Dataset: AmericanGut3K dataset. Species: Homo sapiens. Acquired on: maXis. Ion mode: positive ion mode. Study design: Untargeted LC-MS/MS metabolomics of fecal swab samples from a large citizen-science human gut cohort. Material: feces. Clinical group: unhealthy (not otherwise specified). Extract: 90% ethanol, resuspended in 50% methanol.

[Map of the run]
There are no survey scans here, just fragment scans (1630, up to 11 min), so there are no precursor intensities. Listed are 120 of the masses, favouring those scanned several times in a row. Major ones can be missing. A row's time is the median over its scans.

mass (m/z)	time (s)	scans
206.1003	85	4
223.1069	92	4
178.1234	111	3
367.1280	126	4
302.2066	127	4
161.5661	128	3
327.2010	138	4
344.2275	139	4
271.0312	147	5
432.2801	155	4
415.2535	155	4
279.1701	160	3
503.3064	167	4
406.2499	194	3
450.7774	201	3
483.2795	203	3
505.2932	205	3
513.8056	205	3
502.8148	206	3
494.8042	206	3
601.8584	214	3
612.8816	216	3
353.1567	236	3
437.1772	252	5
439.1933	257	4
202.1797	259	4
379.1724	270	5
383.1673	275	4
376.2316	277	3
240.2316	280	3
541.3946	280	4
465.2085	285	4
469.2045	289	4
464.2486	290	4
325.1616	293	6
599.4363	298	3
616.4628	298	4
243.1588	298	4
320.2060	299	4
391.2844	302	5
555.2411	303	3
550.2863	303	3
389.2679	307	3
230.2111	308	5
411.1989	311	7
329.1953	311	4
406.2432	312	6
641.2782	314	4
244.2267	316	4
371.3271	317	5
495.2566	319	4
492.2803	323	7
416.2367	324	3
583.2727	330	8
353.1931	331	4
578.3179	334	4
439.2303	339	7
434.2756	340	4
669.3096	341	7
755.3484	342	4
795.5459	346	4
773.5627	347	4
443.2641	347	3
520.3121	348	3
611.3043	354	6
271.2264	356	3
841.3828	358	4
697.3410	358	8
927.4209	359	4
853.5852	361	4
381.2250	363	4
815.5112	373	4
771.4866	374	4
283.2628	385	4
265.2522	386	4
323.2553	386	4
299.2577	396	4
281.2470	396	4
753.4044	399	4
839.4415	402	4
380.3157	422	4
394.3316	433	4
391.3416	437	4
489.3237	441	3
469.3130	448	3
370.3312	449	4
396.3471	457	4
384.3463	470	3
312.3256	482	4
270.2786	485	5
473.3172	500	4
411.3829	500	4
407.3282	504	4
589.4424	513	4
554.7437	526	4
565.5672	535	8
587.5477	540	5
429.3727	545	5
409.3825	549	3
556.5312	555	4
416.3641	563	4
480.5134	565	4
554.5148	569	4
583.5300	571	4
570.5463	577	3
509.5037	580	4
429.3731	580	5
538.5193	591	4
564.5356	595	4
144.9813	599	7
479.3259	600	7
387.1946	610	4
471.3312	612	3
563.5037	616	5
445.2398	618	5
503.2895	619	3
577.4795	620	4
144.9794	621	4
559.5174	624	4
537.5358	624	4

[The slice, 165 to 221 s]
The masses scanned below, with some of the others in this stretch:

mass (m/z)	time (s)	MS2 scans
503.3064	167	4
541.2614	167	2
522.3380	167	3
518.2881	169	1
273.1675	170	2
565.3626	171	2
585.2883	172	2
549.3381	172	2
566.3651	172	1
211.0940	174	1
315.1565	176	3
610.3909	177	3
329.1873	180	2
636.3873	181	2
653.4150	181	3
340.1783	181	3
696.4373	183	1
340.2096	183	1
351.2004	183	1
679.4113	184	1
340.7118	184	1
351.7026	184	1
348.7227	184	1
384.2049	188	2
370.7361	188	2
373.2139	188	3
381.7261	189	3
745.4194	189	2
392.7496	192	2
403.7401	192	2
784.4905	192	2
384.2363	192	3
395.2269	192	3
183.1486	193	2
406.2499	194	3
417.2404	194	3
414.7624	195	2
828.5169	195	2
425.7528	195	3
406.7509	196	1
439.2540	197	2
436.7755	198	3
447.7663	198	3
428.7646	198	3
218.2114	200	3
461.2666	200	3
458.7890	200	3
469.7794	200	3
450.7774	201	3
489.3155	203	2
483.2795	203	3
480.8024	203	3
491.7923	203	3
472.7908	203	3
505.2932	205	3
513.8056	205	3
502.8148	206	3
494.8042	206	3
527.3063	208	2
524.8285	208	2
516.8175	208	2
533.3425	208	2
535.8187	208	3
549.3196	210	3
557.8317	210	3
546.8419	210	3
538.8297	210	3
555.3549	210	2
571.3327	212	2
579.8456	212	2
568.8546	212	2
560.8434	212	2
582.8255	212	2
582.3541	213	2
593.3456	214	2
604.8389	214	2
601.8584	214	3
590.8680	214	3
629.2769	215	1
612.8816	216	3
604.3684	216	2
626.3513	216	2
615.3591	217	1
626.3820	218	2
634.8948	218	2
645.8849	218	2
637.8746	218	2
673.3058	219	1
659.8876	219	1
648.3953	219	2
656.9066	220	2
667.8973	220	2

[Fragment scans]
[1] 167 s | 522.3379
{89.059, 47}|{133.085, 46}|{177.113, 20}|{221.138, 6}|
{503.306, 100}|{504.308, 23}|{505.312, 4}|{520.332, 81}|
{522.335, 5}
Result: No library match. No formula scored well. Small ions: 133.085 C6H13O3+, 89.059 C4H9O2+.

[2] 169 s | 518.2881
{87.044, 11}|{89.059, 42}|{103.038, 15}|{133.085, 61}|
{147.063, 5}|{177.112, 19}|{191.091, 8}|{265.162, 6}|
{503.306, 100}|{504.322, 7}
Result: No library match. No formula scored well. Small ions: 133.085 C6H13O3+, 89.059 C4H9O2+, 87.044 C4H7O2+.

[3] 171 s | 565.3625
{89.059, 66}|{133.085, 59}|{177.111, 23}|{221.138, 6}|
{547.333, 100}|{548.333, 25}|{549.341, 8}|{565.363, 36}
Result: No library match. No formula scored well. Neutral losses: NH3 to 548.333. Small ions: 133.085 C6H13O3+, 89.059 C4H9O2+.

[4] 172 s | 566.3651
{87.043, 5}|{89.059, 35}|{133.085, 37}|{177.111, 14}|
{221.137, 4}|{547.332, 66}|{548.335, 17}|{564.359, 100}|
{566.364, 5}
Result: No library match. No formula scored well. Small ions: 133.085 C6H13O3+, 89.059 C4H9O2+.

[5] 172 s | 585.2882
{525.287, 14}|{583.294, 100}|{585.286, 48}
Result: Ion formula probably C24H50KO13+. A better scan would help confirm this. Much of the strong signal is not assigned to this ion.

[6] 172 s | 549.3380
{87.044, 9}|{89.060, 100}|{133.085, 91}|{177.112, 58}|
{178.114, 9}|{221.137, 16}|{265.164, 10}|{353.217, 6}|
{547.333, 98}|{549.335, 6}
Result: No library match. No formula scored well. Small ions: 133.085 C6H13O3+, 89.060 C4H9O2+, 87.044 C4H7O2+.

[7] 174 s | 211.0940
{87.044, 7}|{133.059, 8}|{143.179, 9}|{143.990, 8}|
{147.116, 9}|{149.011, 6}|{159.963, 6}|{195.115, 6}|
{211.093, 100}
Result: Ion formula probably C9H16NaO4+. This ion alone may not settle the call.

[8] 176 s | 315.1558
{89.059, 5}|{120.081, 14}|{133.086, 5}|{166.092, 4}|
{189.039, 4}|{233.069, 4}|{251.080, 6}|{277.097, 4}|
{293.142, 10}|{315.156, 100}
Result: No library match. No formula scored well. Small ions: 133.086 C6H13O3+, 89.059 C4H9O2+.

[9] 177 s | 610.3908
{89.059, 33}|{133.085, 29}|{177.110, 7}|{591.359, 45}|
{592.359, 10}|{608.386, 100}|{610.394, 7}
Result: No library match. No formula scored well. Small ions: 133.085 C6H13O3+, 89.059 C4H9O2+.

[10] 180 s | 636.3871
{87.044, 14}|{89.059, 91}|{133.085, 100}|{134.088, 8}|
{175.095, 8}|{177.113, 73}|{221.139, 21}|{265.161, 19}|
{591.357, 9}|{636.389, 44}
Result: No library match. No formula scored well. Small ions: 89.059 C4H9O2+, 87.044 C4H7O2+.

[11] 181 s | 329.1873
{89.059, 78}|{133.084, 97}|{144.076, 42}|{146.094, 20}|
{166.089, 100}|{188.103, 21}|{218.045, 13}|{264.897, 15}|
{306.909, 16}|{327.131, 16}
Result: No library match. No formula scored well. Small ions: 89.059 C4H9O2+.

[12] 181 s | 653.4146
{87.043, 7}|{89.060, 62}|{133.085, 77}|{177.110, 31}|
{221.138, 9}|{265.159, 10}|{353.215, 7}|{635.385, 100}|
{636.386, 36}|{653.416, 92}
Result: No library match. No formula scored well. Small ions: 133.085 C6H13O3+, 89.060 C4H9O2+.

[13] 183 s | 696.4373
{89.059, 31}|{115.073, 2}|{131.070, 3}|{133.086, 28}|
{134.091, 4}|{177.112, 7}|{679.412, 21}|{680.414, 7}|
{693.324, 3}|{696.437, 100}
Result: Likely HO-PEG15-OH, OCCOCCOCCOCCOCCOCCOCCOCCOCCOCCOCCOCCOCCOCCOCCO (C30H62O16, [M+NH4]+). A better scan would help confirm this.
Ranked candidates for C30H62O16 [M+NH4]+: HO-PEG15-OH, OCCOCCOCCOCCOCCOCCOCCOCCOCCOCCOCCOCCOCCOCCOCCO: 0.80; none of these: 0.20
Assigned peaks: 89.059 = C4H9O2+ (piece *CCOCCO); 131.070 = C6H11O3+; 133.086 = C6H13O3+ (piece *CCOCCOCCO); 177.112 = C8H17O4+ (piece *CCOCCOCCOCCO); 696.437 = precursor

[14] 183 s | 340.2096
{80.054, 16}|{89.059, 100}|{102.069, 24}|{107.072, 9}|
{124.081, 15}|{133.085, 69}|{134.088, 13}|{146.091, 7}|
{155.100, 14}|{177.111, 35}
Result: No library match. No formula scored well. Small ions: 146.091 C5H12N3O2+, 133.085 C6H13O3+, 89.059 C4H9O2+.

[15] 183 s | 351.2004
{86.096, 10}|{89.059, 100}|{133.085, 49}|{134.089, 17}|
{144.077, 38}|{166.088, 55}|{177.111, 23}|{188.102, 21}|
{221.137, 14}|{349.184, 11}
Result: C16H31O8+; most likely C16H30O8 as [M+H]+. No structure assigned. A better scan would help confirm this.
Assigned peaks: 89.059 = C4H9O2+; 133.085 = C6H13O3+; 177.111 = C8H17O4+; 221.137 = C10H21O5+

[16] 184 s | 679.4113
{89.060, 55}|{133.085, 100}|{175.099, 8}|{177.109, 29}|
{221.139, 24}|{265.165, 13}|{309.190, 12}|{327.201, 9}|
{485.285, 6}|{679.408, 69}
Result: Comes out with scan 13, and together they fit one molecule, C30H62O16, as [M+NH4]+ there and [M+H]+ here. Likely HO-PEG15-OH, OCCOCCOCCOCCOCCOCCOCCOCCOCCOCCOCCOCCOCCOCCOCCO (C30H62O16, [M+H]+). A better scan would help confirm this.
Ranked candidates for C30H62O16 [M+H]+: HO-PEG15-OH, OCCOCCOCCOCCOCCOCCOCCOCCOCCOCCOCCOCCOCCOCCOCCO: 0.79; none of these: 0.21
Assigned peaks: 89.060 = C4H9O2+ (piece *CCOCCO); 133.085 = C6H13O3+ (piece *CCOCCOCCO); 309.190 = C14H29O7+ (piece *CCOCCOCCOCCOCCOCCOCCO); 327.201 = C14H31O8+ (piece *OCCOCCOCCOCCOCCOCCOCCO); 679.408 = precursor

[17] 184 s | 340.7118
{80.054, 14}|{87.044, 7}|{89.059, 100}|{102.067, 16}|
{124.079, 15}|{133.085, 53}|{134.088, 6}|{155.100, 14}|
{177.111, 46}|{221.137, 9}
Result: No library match. No formula scored well. Small ions: 133.085 C6H13O3+, 89.059 C4H9O2+, 87.044 C4H7O2+.

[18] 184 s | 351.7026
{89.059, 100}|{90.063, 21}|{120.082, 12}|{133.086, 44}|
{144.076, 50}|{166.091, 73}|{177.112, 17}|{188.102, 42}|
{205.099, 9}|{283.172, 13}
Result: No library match. No formula scored well. Small ions: 144.076 C5H10N3O2+, 133.086 C6H13O3+, 89.059 C4H9O2+.

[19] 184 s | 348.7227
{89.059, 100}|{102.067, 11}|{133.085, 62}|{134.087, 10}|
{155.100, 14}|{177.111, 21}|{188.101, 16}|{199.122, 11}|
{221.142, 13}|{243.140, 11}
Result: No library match. No formula scored well. Small ions: 133.085 C6H13O3+, 89.059 C4H9O2+.

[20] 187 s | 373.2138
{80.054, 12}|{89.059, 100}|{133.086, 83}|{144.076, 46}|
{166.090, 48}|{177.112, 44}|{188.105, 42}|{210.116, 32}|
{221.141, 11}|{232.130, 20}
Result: Reads as magnesium adduct ion (MgC11H33N4O8+).

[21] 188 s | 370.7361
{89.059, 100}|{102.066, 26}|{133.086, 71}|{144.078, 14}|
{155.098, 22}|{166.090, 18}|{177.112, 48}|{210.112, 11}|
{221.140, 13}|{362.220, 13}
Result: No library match. No formula scored well. Small ions: 133.086 C6H13O3+, 89.059 C4H9O2+.

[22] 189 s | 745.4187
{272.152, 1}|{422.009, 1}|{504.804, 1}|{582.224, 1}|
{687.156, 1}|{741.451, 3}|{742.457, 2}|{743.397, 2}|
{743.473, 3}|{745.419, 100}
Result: Ion formula probably C32H66NaO17+. A better scan would help confirm this.

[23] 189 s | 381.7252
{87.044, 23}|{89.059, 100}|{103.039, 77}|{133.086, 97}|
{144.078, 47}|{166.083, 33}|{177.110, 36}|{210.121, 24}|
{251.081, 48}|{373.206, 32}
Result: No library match. No formula scored well. Small ions: 133.086 C6H13O3+, 103.039 C4H7O3+, 89.059 C4H9O2+, 87.044 C4H7O2+.

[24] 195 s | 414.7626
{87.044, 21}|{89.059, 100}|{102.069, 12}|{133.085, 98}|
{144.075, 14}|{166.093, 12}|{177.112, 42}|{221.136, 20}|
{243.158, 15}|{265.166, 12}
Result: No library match. No formula scored well. Small ions: 133.085 C6H13O3+, 89.059 C4H9O2+, 87.044 C4H7O2+.

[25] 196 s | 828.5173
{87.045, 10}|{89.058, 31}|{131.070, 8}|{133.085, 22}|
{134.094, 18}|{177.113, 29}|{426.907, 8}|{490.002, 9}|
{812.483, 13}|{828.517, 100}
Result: Ion formula probably C36H78NO19+. A better scan would help confirm this.

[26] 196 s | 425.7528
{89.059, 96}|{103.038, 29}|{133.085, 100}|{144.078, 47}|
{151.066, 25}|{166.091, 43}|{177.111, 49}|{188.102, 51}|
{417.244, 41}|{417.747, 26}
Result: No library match. No formula scored well. Small ions: 103.038 C4H7O3+, 89.059 C4H9O2+.

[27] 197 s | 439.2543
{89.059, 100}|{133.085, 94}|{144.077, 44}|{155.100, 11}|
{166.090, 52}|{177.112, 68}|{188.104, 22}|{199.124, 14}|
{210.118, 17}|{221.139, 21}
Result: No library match. No formula scored well. Small ions: 133.085 C6H13O3+, 89.059 C4H9O2+.

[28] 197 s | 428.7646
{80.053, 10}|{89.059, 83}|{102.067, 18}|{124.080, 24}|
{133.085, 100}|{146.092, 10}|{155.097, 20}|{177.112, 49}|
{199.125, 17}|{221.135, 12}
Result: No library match. No formula scored well. Small ions: 146.092 C5H12N3O2+, 133.085 C6H13O3+, 89.059 C4H9O2+.

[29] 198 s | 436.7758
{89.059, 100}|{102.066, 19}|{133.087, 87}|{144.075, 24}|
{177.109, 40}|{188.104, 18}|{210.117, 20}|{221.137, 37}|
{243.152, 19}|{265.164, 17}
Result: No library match. No formula scored well. Small ions: 89.059 C4H9O2+.

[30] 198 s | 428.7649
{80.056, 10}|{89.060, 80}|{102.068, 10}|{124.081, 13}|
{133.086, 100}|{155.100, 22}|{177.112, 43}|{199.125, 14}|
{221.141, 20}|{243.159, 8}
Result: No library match. No formula scored well. Small ions: 133.086 C6H13O3+, 89.060 C4H9O2+.

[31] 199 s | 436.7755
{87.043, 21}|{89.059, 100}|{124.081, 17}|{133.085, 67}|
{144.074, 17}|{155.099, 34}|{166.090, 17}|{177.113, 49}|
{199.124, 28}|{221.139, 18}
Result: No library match. No formula scored well. Small ions: 133.085 C6H13O3+, 89.059 C4H9O2+, 87.043 C4H7O2+.

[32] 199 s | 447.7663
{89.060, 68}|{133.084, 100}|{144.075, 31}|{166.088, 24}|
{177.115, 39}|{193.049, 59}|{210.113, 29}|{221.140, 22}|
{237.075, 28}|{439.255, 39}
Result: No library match. No formula scored well. Small ions: 89.060 C4H9O2+.

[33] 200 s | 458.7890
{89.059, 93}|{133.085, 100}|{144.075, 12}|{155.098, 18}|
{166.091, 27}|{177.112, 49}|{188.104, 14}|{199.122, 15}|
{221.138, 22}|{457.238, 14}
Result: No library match. No formula scored well. Small ions: 133.085 C6H13O3+, 89.059 C4H9O2+.

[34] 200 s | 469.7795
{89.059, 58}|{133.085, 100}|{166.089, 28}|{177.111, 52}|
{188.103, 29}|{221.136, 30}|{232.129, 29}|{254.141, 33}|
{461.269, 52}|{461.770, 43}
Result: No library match. No formula scored well. Small ions: 133.085 C6H13O3+, 89.059 C4H9O2+.

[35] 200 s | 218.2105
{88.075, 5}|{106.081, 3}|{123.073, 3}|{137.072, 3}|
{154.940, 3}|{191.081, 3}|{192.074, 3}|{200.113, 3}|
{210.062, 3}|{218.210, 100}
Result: The ion is C12H28NO2+. A better scan would help confirm this.

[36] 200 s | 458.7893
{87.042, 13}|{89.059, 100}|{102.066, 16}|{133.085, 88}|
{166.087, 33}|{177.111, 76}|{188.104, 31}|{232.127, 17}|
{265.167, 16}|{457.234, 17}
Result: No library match. No formula scored well. Small ions: 133.085 C6H13O3+, 102.066 C3H8N3O+.

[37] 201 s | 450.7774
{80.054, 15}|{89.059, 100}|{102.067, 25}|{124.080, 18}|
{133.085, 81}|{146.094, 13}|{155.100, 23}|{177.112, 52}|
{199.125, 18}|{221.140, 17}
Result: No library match. No formula scored well. Small ions: 133.085 C6H13O3+, 89.059 C4H9O2+.

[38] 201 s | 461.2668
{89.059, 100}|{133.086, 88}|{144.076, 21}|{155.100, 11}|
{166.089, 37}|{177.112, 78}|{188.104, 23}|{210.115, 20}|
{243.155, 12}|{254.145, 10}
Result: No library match. No formula scored well. Small ions: 144.076 C5H10N3O2+, 133.086 C6H13O3+, 89.059 C4H9O2+.

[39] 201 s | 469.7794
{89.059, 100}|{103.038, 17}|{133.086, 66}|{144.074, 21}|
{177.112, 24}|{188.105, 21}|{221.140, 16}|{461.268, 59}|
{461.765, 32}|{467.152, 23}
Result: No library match. No formula scored well. Small ions: 133.086 C6H13O3+, 103.038 C4H7O3+, 89.059 C4H9O2+.

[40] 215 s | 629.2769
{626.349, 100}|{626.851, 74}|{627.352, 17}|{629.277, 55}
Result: Ion formula probably C28H46NaO14+. This ion alone may not settle the call. Much of the strong signal is not assigned to this ion.

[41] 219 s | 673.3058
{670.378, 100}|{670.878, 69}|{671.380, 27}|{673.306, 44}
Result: Ion formula probably C30H50NaO15+. This ion alone may not settle the call. Much of the strong signal is not assigned to this ion.

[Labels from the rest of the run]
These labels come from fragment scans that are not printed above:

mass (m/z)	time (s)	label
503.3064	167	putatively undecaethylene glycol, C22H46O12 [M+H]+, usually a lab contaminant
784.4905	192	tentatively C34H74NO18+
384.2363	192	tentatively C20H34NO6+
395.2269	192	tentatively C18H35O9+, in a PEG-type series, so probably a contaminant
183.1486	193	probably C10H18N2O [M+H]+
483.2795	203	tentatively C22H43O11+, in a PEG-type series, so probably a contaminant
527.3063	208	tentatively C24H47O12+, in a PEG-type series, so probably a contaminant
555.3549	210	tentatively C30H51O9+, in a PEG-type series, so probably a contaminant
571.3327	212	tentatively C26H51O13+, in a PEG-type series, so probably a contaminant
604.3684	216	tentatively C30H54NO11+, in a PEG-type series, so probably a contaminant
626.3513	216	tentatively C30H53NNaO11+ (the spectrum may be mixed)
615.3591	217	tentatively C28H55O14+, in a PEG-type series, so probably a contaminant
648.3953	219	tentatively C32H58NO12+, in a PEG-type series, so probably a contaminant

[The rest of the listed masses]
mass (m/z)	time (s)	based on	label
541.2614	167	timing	probably [M+K]+ of the molecule that gives 503.3064 (putatively undecaethylene glycol), usually a lab contaminant
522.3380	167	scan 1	unlabelled
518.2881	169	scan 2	unlabelled
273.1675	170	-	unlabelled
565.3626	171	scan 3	unlabelled
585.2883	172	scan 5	tentatively C24H50KO13+ (the spectrum may be mixed), in a PEG-type series, so probably a contaminant
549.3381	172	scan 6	unlabelled
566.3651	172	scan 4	unlabelled
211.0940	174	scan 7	tentatively C9H16NaO4+
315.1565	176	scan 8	unlabelled
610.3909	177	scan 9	unlabelled
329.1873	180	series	probably an ethoxylated polymer, one of a series with steps of C2H4O
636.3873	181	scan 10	unlabelled
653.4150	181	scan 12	unlabelled
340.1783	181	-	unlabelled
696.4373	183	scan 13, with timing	probably [M+NH4]+ of the molecule that gives 679.4113 (likely HO-PEG15-OH), usually a lab contaminant
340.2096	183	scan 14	unlabelled
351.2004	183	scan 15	probably C16H30O8 [M+H]+, in a PEG-type series, so probably a contaminant
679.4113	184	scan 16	likely HO-PEG15-OH, C30H62O16 [M+H]+, usually a lab contaminant
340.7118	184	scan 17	unlabelled
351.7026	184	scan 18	unlabelled
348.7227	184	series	probably an ethoxylated polymer, one of a series with steps of C2H4O
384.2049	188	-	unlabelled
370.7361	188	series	probably an ethoxylated polymer, one of a series with steps of C2H4O
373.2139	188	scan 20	probably a magnesium adduct ion, in a PEG-type series, so probably a contaminant
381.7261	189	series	probably an ethoxylated polymer, one of a series with steps of C2H4O
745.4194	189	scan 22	tentatively C32H66NaO17+
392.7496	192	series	probably an ethoxylated polymer, one of a series with steps of C2H4O
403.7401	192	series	probably an ethoxylated polymer, one of a series with steps of C2H4O
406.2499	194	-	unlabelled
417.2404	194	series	probably an ethoxylated polymer, one of a series with steps of C2H4O
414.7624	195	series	probably an ethoxylated polymer, one of a series with steps of C2H4O
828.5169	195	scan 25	tentatively C36H78NO19+
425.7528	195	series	probably an ethoxylated polymer, one of a series with steps of C2H4O
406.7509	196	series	probably an ethoxylated polymer, one of a series with steps of C2H4O
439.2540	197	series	probably an ethoxylated polymer, one of a series with steps of C2H4O
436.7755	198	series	probably an ethoxylated polymer, one of a series with steps of C2H4O
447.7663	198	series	probably an ethoxylated polymer, one of a series with steps of C2H4O
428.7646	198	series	probably an ethoxylated polymer, one of a series with steps of C2H4O
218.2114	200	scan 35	probably C12H28NO2+
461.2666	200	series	probably an ethoxylated polymer, one of a series with steps of C2H4O
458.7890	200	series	probably an ethoxylated polymer, one of a series with steps of C2H4O
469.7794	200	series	probably an ethoxylated polymer, one of a series with steps of C2H4O
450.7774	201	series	probably an ethoxylated polymer, one of a series with steps of C2H4O
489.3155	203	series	probably an ethoxylated polymer, one of a series with steps of C2H4O
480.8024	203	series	probably an ethoxylated polymer, one of a series with steps of C2H4O
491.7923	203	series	probably an ethoxylated polymer, one of a series with steps of C2H4O
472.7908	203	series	probably an ethoxylated polymer, one of a series with steps of C2H4O
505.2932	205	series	probably an ethoxylated polymer, one of a series with steps of C2H4O
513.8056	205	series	probably an ethoxylated polymer, one of a series with steps of C2H4O
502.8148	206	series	probably an ethoxylated polymer, one of a series with steps of C2H4O
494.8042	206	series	probably an ethoxylated polymer, one of a series with steps of C2H4O
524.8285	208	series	probably an ethoxylated polymer, one of a series with steps of C2H4O
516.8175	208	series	probably an ethoxylated polymer, one of a series with steps of C2H4O
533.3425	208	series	probably an ethoxylated polymer, one of a series with steps of C2H4O
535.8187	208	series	probably an ethoxylated polymer, one of a series with steps of C2H4O
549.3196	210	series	probably an ethoxylated polymer, one of a series with steps of C2H4O
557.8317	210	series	probably an ethoxylated polymer, one of a series with steps of C2H4O
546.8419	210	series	probably an ethoxylated polymer, one of a series with steps of C2H4O
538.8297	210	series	probably an ethoxylated polymer, one of a series with steps of C2H4O
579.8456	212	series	probably an ethoxylated polymer, one of a series with steps of C2H4O
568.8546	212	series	probably an ethoxylated polymer, one of a series with steps of C2H4O
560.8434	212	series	probably an ethoxylated polymer, one of a series with steps of C2H4O
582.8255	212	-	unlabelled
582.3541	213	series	probably an ethoxylated polymer, one of a series with steps of C2H4O
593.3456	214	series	probably an ethoxylated polymer, one of a series with steps of C2H4O
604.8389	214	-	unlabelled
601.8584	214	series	probably an ethoxylated polymer, one of a series with steps of C2H4O
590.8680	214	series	probably an ethoxylated polymer, one of a series with steps of C2H4O
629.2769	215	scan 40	tentatively C28H46NaO14+ (the spectrum may be mixed)
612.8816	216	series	probably an ethoxylated polymer, one of a series with steps of C2H4O
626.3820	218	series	probably an ethoxylated polymer, one of a series with steps of C2H4O
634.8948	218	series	probably an ethoxylated polymer, one of a series with steps of C2H4O
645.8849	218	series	probably an ethoxylated polymer, one of a series with steps of C2H4O
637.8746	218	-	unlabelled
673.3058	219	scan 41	tentatively C30H50NaO15+ (the spectrum may be mixed)
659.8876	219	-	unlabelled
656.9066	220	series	probably an ethoxylated polymer, one of a series with steps of C2H4O
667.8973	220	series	probably an ethoxylated polymer, one of a series with steps of C2H4O

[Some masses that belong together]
- At 167 s, 2 masses probably come from one molecule, putatively undecaethylene glycol (C22H46O12), usually a lab contaminant: 503.3064 [M+H]+ and 541.2614 [M+K]+.
- At 184 s, 2 masses probably come from one molecule, likely HO-PEG15-OH (C30H62O16), usually a lab contaminant: 679.4113 [M+H]+ and 696.4373 [M+NH4]+.